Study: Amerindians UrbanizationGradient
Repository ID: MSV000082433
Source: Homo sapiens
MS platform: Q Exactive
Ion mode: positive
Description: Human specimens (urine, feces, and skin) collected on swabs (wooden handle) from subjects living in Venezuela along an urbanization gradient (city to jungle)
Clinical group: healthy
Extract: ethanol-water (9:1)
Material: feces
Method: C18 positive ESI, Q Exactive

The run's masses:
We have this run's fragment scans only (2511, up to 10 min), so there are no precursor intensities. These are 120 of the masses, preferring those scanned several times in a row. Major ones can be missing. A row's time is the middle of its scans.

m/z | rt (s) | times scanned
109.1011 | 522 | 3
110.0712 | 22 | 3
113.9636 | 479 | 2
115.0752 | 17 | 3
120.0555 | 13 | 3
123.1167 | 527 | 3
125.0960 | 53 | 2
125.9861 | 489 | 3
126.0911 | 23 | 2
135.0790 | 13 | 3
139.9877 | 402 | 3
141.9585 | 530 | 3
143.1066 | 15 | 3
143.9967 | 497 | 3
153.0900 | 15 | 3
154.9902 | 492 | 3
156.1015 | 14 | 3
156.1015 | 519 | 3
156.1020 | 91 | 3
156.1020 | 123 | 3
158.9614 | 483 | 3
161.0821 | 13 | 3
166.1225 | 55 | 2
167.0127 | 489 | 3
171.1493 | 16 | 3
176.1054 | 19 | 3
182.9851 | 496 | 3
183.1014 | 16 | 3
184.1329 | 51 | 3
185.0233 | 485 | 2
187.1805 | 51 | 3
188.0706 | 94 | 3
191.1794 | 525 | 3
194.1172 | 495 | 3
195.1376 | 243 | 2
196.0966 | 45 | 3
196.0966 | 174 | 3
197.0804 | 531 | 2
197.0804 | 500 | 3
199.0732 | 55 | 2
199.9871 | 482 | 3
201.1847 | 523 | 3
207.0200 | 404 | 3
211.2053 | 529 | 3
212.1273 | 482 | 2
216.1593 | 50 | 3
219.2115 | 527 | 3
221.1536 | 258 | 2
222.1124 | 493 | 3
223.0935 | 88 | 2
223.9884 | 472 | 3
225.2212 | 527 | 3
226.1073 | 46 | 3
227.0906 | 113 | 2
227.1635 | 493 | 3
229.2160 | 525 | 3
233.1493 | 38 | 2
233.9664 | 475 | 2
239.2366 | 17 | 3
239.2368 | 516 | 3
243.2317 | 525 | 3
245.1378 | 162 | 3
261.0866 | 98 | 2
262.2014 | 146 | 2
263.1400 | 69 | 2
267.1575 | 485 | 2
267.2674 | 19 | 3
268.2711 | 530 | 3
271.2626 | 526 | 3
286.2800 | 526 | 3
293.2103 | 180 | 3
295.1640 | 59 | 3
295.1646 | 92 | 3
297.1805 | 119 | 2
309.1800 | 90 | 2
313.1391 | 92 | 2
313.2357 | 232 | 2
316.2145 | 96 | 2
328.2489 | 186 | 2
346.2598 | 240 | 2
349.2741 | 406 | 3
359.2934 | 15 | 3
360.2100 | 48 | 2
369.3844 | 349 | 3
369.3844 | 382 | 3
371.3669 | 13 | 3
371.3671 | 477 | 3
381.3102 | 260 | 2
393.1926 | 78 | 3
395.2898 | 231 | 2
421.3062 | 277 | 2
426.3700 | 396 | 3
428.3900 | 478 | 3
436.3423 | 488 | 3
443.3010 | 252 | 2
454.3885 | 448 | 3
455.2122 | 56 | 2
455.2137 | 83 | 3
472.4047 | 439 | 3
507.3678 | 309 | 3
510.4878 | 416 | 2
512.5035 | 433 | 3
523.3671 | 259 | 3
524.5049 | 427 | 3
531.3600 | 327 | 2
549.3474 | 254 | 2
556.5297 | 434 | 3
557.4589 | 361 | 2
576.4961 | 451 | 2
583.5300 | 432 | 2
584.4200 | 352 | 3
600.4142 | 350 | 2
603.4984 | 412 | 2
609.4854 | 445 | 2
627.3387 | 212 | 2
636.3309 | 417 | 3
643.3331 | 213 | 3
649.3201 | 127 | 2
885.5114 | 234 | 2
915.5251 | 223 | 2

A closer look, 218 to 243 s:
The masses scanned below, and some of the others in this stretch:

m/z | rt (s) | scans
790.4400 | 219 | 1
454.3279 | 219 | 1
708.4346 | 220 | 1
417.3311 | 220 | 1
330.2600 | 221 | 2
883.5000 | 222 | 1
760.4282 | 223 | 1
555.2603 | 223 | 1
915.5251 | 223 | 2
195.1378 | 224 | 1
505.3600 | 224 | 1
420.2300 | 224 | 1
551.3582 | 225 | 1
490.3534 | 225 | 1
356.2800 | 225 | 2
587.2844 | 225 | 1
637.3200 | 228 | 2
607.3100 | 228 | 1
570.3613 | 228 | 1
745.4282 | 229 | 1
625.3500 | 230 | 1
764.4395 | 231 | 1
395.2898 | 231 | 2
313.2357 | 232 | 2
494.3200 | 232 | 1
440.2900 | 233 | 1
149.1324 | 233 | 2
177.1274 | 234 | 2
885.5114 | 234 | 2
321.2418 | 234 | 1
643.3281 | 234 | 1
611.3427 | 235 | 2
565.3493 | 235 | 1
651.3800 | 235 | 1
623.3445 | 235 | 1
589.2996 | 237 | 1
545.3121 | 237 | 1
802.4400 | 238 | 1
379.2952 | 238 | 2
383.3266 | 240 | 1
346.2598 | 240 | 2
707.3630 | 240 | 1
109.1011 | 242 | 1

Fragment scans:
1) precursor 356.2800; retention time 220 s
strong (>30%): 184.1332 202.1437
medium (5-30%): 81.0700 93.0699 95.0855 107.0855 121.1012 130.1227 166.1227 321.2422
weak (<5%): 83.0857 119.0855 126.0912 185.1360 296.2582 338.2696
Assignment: Ion formula C20H38NO4+; adduct and structure open.
Peaks: 81.0700 = C6H9+ | 83.0857 = C6H11+ | 93.0699 = C7H9+ | 95.0855 = C7H11+ | 107.0855 = C8H11+ | 119.0855 = C9H11+ | 126.0912 = C7H12NO+ | 130.1227 = C7H16NO+ | 166.1227 = C10H16NO+ | 184.1332 = C10H18NO2+ | 202.1437 = C10H20NO3+ | 296.2582 = C18H34NO2+ loss of C2H4O2 | 321.2422 = C20H33O3+ loss of H2O + NH3 | 338.2696 = C20H36NO3+ loss of H2O

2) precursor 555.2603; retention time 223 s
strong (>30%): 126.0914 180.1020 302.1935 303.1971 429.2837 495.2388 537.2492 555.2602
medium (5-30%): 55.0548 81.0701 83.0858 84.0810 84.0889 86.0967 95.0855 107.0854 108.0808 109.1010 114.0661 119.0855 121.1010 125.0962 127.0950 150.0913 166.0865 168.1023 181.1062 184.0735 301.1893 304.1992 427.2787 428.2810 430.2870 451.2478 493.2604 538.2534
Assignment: Neutral losses: H2O to 537.2492, C2H4O2 to 495.2388. By mass alone: 119.0855 C9H11+, 109.1010 C8H13+, 108.0808 C7H10N+, 107.0854 C8H11+, 95.0855 C7H11+, 86.0967 C5H12N+, 84.0810 C5H10N+, 83.0858 C6H11+, 81.0701 C6H9+, 55.0548 C4H7+. Formula: undetermined. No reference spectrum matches.

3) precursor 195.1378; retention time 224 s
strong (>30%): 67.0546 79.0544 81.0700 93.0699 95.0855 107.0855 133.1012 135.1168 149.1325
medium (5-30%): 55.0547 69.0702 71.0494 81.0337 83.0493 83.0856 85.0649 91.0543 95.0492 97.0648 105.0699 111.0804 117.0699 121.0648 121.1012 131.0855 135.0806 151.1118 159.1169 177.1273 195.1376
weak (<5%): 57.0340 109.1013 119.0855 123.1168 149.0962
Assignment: Ion formula C12H19O2+; adduct and structure open.
Peaks: 55.0547 = C4H7+ | 57.0340 = C3H5O+ | 67.0546 = C5H7+ | 69.0702 = C5H9+ | 71.0494 = C4H7O+ | 79.0544 = C6H7+ | 81.0337 = C5H5O+ | 81.0700 = C6H9+ | 83.0493 = C5H7O+ | 83.0856 = C6H11+ | 85.0649 = C5H9O+ | 91.0543 = C7H7+ | 93.0699 = C7H9+ | 95.0492 = C6H7O+ | 95.0855 = C7H11+ | 97.0648 = C6H9O+ loss of C6H10O | 105.0699 = C8H9+ loss of C4H10O2 | 107.0855 = C8H11+ loss of C4H8O2 | 109.1013 = C8H13+ loss of C4H6O2 | 111.0804 = C7H11O+ loss of C5H8O | 117.0699 = C9H9+ | 119.0855 = C9H11+ loss of C3H8O2 | 121.0648 = C8H9O+ loss of C4H10O | 123.1168 = C9H15+ loss of C3H4O2 | 131.0855 = C10H11+ | 133.1012 = C10H13+ loss of C2H6O2 | 135.0806 = C9H11O+ loss of C3H8O | 149.0962 = C10H13O+ loss of C2H6O | 149.1325 = C11H17+ loss of CH2O2 | 151.1118 = C10H15O+ loss of C2H4O | 159.1169 = C12H15+ loss of 2 H2O | 177.1273 = C12H17O+ loss of H2O | 195.1376 = C12H19O2+ precursor

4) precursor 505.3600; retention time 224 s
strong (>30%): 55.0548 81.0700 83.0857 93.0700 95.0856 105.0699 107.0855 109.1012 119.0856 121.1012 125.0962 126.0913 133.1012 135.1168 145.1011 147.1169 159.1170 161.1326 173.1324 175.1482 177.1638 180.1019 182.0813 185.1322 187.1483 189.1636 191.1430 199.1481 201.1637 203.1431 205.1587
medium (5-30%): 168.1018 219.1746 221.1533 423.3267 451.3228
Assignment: By mass alone: 173.1324 C13H17+, 161.1326 C12H17+, 159.1170 C12H15+, 147.1169 C11H15+, 145.1011 C11H13+, 133.1012 C10H13+, 119.0856 C9H11+, 109.1012 C8H13+, 107.0855 C8H11+, 105.0699 C8H9+, 95.0856 C7H11+, 93.0700 C7H9+, 83.0857 C6H11+, 81.0700 C6H9+, 55.0548 C4H7+. Formula: undetermined. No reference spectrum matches.

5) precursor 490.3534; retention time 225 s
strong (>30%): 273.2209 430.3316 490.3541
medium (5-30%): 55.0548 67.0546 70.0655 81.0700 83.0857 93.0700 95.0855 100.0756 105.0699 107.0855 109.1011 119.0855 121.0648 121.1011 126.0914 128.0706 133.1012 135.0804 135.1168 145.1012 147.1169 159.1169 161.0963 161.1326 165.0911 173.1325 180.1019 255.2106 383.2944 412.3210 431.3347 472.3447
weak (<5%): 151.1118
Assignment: Ion formula C29H48NO5+; adduct and structure open. Class: Steroids and steroid derivatives.
Peaks: 55.0548 = C4H7+ | 67.0546 = C5H7+ | 70.0655 = C4H8N+ | 81.0700 = C6H9+ | 83.0857 = C6H11+ | 93.0700 = C7H9+ | 95.0855 = C7H11+ | 100.0756 = C5H10NO+ | 105.0699 = C8H9+ | 107.0855 = C8H11+ | 109.1011 = C8H13+ | 119.0855 = C9H11+ | 121.0648 = C8H9O+ | 126.0914 = C7H12NO+ | 128.0706 = C6H10NO2+ | 133.1012 = C10H13+ | 135.0804 = C9H11O+ | 145.1012 = C11H13+ | 147.1169 = C11H15+ | 151.1118 = C10H15O+ | 159.1169 = C12H15+ | 161.0963 = C11H13O+ | 161.1326 = C12H17+ | 165.0911 = C10H13O2+ | 173.1325 = C13H17+ | 180.1019 = C10H14NO2+ | 255.2106 = C19H27+ | 273.2209 = C19H29O+ | 383.2944 = C26H39O2+ | 412.3210 = C27H42NO2+ loss of C2H6O3 | 430.3316 = C27H44NO3+ loss of C2H4O2 | 472.3447 = C29H46NO4+ loss of H2O | 490.3541 = C29H48NO5+ precursor

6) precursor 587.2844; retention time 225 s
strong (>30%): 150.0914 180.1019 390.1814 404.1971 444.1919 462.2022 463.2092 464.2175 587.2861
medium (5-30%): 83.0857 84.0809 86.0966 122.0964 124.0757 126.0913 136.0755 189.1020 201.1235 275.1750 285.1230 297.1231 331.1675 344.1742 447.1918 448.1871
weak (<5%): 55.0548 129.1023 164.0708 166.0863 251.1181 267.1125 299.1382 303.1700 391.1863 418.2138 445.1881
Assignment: Ion C33H39N4O6+, likely [M+H]+ of C33H38N4O6; structure open. Class: Tetrapyrroles and derivatives.
Peaks: 55.0548 = C4H7+ | 83.0857 = C6H11+ | 84.0809 = C5H10N+ | 86.0966 = C5H12N+ | 122.0964 = C8H12N+ | 124.0757 = C7H10NO+ | 126.0913 = C7H12NO+ | 129.1023 = C6H13N2O+ | 136.0755 = C8H10NO+ | 150.0914 = C9H12NO+ | 164.0708 = C9H10NO2+ | 166.0863 = C9H12NO2+ | 180.1019 = C10H14NO2+ | 189.1020 = C11H13N2O+ | 201.1235 = C9H17N2O3+ | 251.1181 = C16H15N2O+ | 267.1125 = C16H15N2O2+ | 275.1750 = C16H23N2O2+ | 285.1230 = C16H17N2O3+ | 297.1231 = C17H17N2O3+ | 299.1382 = C17H19N2O3+ | 303.1700 = C17H23N2O3+ | 344.1742 = C22H22N3O+ | 390.1814 = C23H24N3O3+ | 404.1971 = C24H26N3O3+ | 444.1919 = C26H26N3O4+ | 447.1918 = C26H27N2O5+ | 448.1871 = C25H26N3O5+ | 462.2022 = C26H28N3O5+ | 463.2092 = C28H31O6+ | 464.2175 = C26H30N3O5+ | 587.2861 = C33H39N4O6+ precursor

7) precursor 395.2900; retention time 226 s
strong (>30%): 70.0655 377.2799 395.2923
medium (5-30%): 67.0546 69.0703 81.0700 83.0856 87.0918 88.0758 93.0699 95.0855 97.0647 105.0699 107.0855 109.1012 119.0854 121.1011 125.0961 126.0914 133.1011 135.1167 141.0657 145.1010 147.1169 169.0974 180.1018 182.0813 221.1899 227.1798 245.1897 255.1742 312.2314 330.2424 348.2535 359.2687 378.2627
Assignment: Ion formula C22H39N2O4+; adduct and structure open.
Peaks: 67.0546 = C5H7+ | 69.0703 = C5H9+ | 70.0655 = C4H8N+ | 81.0700 = C6H9+ | 83.0856 = C6H11+ | 87.0918 = C4H11N2+ | 88.0758 = C4H10NO+ | 93.0699 = C7H9+ | 95.0855 = C7H11+ | 97.0647 = C6H9O+ | 105.0699 = C8H9+ | 107.0855 = C8H11+ | 109.1012 = C8H13+ | 119.0854 = C9H11+ | 125.0961 = C8H13O+ | 126.0914 = C7H12NO+ | 133.1011 = C10H13+ | 141.0657 = C6H9N2O2+ | 145.1010 = C11H13+ | 147.1169 = C11H15+ | 169.0974 = C8H13N2O2+ | 180.1018 = C10H14NO2+ | 182.0813 = C9H12NO3+ | 221.1899 = C15H25O+ | 245.1897 = C17H25O+ | 312.2314 = C21H30NO+ | 330.2424 = C21H32NO2+ | 348.2535 = C21H34NO3+ loss of CH5NO | 359.2687 = C22H35N2O2+ loss of 2 H2O | 377.2799 = C22H37N2O3+ loss of H2O | 378.2627 = C22H36NO4+ loss of NH3 | 395.2923 = C22H39N2O4+ precursor

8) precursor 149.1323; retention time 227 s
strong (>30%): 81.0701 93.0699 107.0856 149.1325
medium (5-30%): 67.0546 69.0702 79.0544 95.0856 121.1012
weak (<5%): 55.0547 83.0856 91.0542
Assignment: Ion formula C11H17+; adduct and structure open.
Peaks: 55.0547 = C4H7+ loss of C7H10 | 67.0546 = C5H7+ loss of C6H10 | 69.0702 = C5H9+ loss of C6H8 | 79.0544 = C6H7+ loss of C5H10 | 81.0701 = C6H9+ loss of C5H8 | 83.0856 = C6H11+ loss of C5H6 | 91.0542 = C7H7+ loss of C4H10 | 93.0699 = C7H9+ loss of C4H8 | 95.0856 = C7H11+ loss of C4H6 | 107.0856 = C8H11+ loss of C3H6 | 149.1325 = C11H17+ precursor

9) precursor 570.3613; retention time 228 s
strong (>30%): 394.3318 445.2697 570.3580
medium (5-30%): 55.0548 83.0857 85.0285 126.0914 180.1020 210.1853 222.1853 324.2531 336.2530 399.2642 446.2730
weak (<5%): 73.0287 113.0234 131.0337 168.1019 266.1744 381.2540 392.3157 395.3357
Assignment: Neutral losses: C6H8O6 to 394.3318. By mass alone: 113.0234 C5H5O3+, 85.0285 C4H5O2+, 83.0857 C6H11+, 73.0287 C3H5O2+, 55.0548 C4H7+. Ranked ion formulas (unconfirmed): C30H52NO9+, score 0.31. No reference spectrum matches.

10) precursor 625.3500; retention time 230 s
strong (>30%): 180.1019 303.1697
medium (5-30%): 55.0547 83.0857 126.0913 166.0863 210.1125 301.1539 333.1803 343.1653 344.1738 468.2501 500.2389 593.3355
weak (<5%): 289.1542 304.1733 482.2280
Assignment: By mass alone: 83.0857 C6H11+, 55.0547 C4H7+. Formula: undetermined. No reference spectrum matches.

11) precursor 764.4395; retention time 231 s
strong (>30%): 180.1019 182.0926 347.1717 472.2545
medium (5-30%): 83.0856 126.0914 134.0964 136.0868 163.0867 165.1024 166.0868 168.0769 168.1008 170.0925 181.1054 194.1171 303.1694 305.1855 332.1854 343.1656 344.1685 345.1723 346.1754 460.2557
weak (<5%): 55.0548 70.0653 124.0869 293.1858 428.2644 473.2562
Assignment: By mass alone: 134.0964 C9H12N+, 83.0856 C6H11+. Formula: undetermined. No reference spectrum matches.

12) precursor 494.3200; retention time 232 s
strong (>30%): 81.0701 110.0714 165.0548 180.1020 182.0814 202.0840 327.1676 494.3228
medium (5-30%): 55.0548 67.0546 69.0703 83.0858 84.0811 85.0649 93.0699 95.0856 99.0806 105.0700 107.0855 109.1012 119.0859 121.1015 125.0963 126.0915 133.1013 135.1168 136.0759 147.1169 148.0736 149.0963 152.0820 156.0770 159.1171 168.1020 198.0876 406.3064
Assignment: By mass alone: 159.1171 C12H15+, 147.1169 C11H15+, 133.1013 C10H13+, 119.0859 C9H11+, 109.1012 C8H13+, 107.0855 C8H11+, 105.0700 C8H9+, 95.0856 C7H11+, 93.0699 C7H9+, 84.0811 C5H10N+, 83.0858 C6H11+, 81.0701 C6H9+, 69.0703 C5H9+, 67.0546 C5H7+, 55.0548 C4H7+. Commonly read as 84.0811 (lysine or pipecolate immonium), though other structures fit. Formula: undetermined. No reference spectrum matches.

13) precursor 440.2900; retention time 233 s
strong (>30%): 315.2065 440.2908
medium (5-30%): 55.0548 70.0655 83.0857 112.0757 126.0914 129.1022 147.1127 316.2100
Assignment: By mass alone: 83.0857 C6H11+, 70.0655 C4H8N+, 55.0548 C4H7+. Ranked ion formulas (unconfirmed): C26H38N3O3+, score 0.15. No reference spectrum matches.

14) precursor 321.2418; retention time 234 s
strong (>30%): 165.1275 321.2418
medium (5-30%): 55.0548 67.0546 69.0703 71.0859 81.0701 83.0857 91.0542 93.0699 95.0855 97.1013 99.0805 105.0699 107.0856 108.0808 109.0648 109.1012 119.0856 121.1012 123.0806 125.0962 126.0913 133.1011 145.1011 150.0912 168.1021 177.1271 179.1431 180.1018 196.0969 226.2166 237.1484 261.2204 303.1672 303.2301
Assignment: Ion C20H33O3+, likely [M+H]+ of C20H32O3; structure open.
Peaks: 55.0548 = C4H7+ | 67.0546 = C5H7+ | 69.0703 = C5H9+ | 71.0859 = C5H11+ | 81.0701 = C6H9+ | 83.0857 = C6H11+ | 91.0542 = C7H7+ | 93.0699 = C7H9+ | 95.0855 = C7H11+ | 97.1013 = C7H13+ | 99.0805 = C6H11O+ | 105.0699 = C8H9+ | 107.0856 = C8H11+ | 109.0648 = C7H9O+ | 109.1012 = C8H13+ | 119.0856 = C9H11+ | 123.0806 = C8H11O+ | 125.0962 = C8H13O+ | 133.1011 = C10H13+ | 145.1011 = C11H13+ | 165.1275 = C11H17O+ | 177.1271 = C12H17O+ | 179.1431 = C12H19O+ | 237.1484 = C14H21O3+ loss of C6H12 | 261.2204 = C18H29O+ loss of C2H4O2 | 303.2301 = C20H31O2+ loss of H2O | 321.2418 = C20H33O3+ precursor

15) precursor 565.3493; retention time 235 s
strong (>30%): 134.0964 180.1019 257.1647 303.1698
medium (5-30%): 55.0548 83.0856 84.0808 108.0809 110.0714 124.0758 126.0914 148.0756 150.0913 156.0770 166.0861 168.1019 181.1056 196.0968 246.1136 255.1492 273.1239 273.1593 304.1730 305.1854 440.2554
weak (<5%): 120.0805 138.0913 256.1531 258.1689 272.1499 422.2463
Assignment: By mass alone: 134.0964 C9H12N+, 108.0809 C7H10N+, 84.0808 C5H10N+, 83.0856 C6H11+, 55.0548 C4H7+. Formula: undetermined. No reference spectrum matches.

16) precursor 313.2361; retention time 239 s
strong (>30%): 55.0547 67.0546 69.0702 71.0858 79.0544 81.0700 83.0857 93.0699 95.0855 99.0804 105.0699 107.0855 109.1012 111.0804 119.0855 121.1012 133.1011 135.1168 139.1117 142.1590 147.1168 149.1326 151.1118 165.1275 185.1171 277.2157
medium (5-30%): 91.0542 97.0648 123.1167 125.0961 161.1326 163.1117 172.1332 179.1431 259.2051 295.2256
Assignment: Ion formula C18H33O4+; adduct and structure open.
Peaks: 55.0547 = C4H7+ | 67.0546 = C5H7+ | 69.0702 = C5H9+ | 71.0858 = C5H11+ | 79.0544 = C6H7+ | 81.0700 = C6H9+ | 83.0857 = C6H11+ | 91.0542 = C7H7+ | 93.0699 = C7H9+ | 95.0855 = C7H11+ | 97.0648 = C6H9O+ | 99.0804 = C6H11O+ | 105.0699 = C8H9+ | 107.0855 = C8H11+ | 109.1012 = C8H13+ | 111.0804 = C7H11O+ | 119.0855 = C9H11+ | 123.1167 = C9H15+ | 125.0961 = C8H13O+ | 133.1011 = C10H13+ | 139.1117 = C9H15O+ | 147.1168 = C11H15+ | 149.1326 = C11H17+ | 151.1118 = C10H15O+ | 161.1326 = C12H17+ | 163.1117 = C11H15O+ | 165.1275 = C11H17O+ | 179.1431 = C12H19O+ | 185.1171 = C10H17O3+ | 259.2051 = C18H27O+ loss of 3 H2O | 277.2157 = C18H29O2+ loss of 2 H2O | 295.2256 = C18H31O3+ loss of H2O

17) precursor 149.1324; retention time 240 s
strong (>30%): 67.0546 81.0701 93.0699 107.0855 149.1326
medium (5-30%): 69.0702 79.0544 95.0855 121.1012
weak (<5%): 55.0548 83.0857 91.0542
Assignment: Ion formula C11H17+; adduct and structure open.
Peaks: 55.0548 = C4H7+ loss of C7H10 | 67.0546 = C5H7+ loss of C6H10 | 69.0702 = C5H9+ loss of C6H8 | 79.0544 = C6H7+ loss of C5H10 | 81.0701 = C6H9+ loss of C5H8 | 83.0857 = C6H11+ loss of C5H6 | 91.0542 = C7H7+ loss of C4H10 | 93.0699 = C7H9+ loss of C4H8 | 95.0855 = C7H11+ loss of C4H6 | 107.0855 = C8H11+ loss of C3H6 | 149.1326 = C11H17+ precursor

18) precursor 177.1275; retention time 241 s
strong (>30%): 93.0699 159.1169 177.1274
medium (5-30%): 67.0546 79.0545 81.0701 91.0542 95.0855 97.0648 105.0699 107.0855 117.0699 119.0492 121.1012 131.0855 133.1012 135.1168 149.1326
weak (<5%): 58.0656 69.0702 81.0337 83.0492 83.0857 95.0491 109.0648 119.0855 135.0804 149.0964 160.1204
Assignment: Ion formula C12H17O+; adduct and structure open.
Peaks: 67.0546 = C5H7+ | 69.0702 = C5H9+ | 79.0545 = C6H7+ loss of C6H10O | 81.0337 = C5H5O+ loss of C7H12 | 81.0701 = C6H9+ loss of C6H8O | 83.0492 = C5H7O+ loss of C7H10 | 83.0857 = C6H11+ loss of C6H6O | 91.0542 = C7H7+ loss of C5H10O | 93.0699 = C7H9+ loss of C5H8O | 95.0491 = C6H7O+ loss of C6H10 | 95.0855 = C7H11+ loss of C5H6O | 97.0648 = C6H9O+ loss of C6H8 | 105.0699 = C8H9+ loss of C4H8O | 107.0855 = C8H11+ loss of C4H6O | 109.0648 = C7H9O+ loss of C5H8 | 117.0699 = C9H9+ loss of C3H8O | 119.0492 = C8H7O+ loss of C4H10 | 119.0855 = C9H11+ loss of C3H6O | 131.0855 = C10H11+ loss of C2H6O | 133.1012 = C10H13+ loss of C2H4O | 135.0804 = C9H11O+ loss of C3H6 | 149.0964 = C10H13O+ loss of C2H4 | 149.1326 = C11H17+ loss of CO | 159.1169 = C12H15+ loss of H2O | 177.1274 = C12H17O+ precursor

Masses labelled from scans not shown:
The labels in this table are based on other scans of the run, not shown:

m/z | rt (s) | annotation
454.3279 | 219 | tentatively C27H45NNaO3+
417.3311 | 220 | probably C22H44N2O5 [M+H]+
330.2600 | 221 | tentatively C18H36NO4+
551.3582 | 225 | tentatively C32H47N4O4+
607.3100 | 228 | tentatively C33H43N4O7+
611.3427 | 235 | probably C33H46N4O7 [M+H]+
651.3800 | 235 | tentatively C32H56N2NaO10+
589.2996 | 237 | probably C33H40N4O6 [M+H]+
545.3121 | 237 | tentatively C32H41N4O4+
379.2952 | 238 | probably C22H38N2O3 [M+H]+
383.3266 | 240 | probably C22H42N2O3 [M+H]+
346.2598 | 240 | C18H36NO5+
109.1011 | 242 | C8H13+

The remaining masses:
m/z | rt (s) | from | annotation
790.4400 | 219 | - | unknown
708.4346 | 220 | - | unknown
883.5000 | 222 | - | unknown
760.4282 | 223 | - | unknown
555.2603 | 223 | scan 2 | unknown
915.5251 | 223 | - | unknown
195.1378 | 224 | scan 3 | C12H19O2+
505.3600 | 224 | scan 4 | unknown
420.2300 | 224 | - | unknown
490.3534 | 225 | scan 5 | C29H48NO5+
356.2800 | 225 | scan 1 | C20H38NO4+
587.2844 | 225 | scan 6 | probably C33H38N4O6 [M+H]+
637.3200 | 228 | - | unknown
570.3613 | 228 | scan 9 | unknown
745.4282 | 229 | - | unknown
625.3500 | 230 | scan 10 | unknown
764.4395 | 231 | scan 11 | unknown
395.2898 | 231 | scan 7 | C22H39N2O4+
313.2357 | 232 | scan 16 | C18H33O4+
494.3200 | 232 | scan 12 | unknown
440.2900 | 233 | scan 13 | unknown
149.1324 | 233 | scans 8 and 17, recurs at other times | C11H17+ (perhaps background, or a peak's tail)
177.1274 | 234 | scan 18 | C12H17O+
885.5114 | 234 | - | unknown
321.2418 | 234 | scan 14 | probably C20H32O3 [M+H]+
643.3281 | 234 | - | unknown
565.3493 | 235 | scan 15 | unknown
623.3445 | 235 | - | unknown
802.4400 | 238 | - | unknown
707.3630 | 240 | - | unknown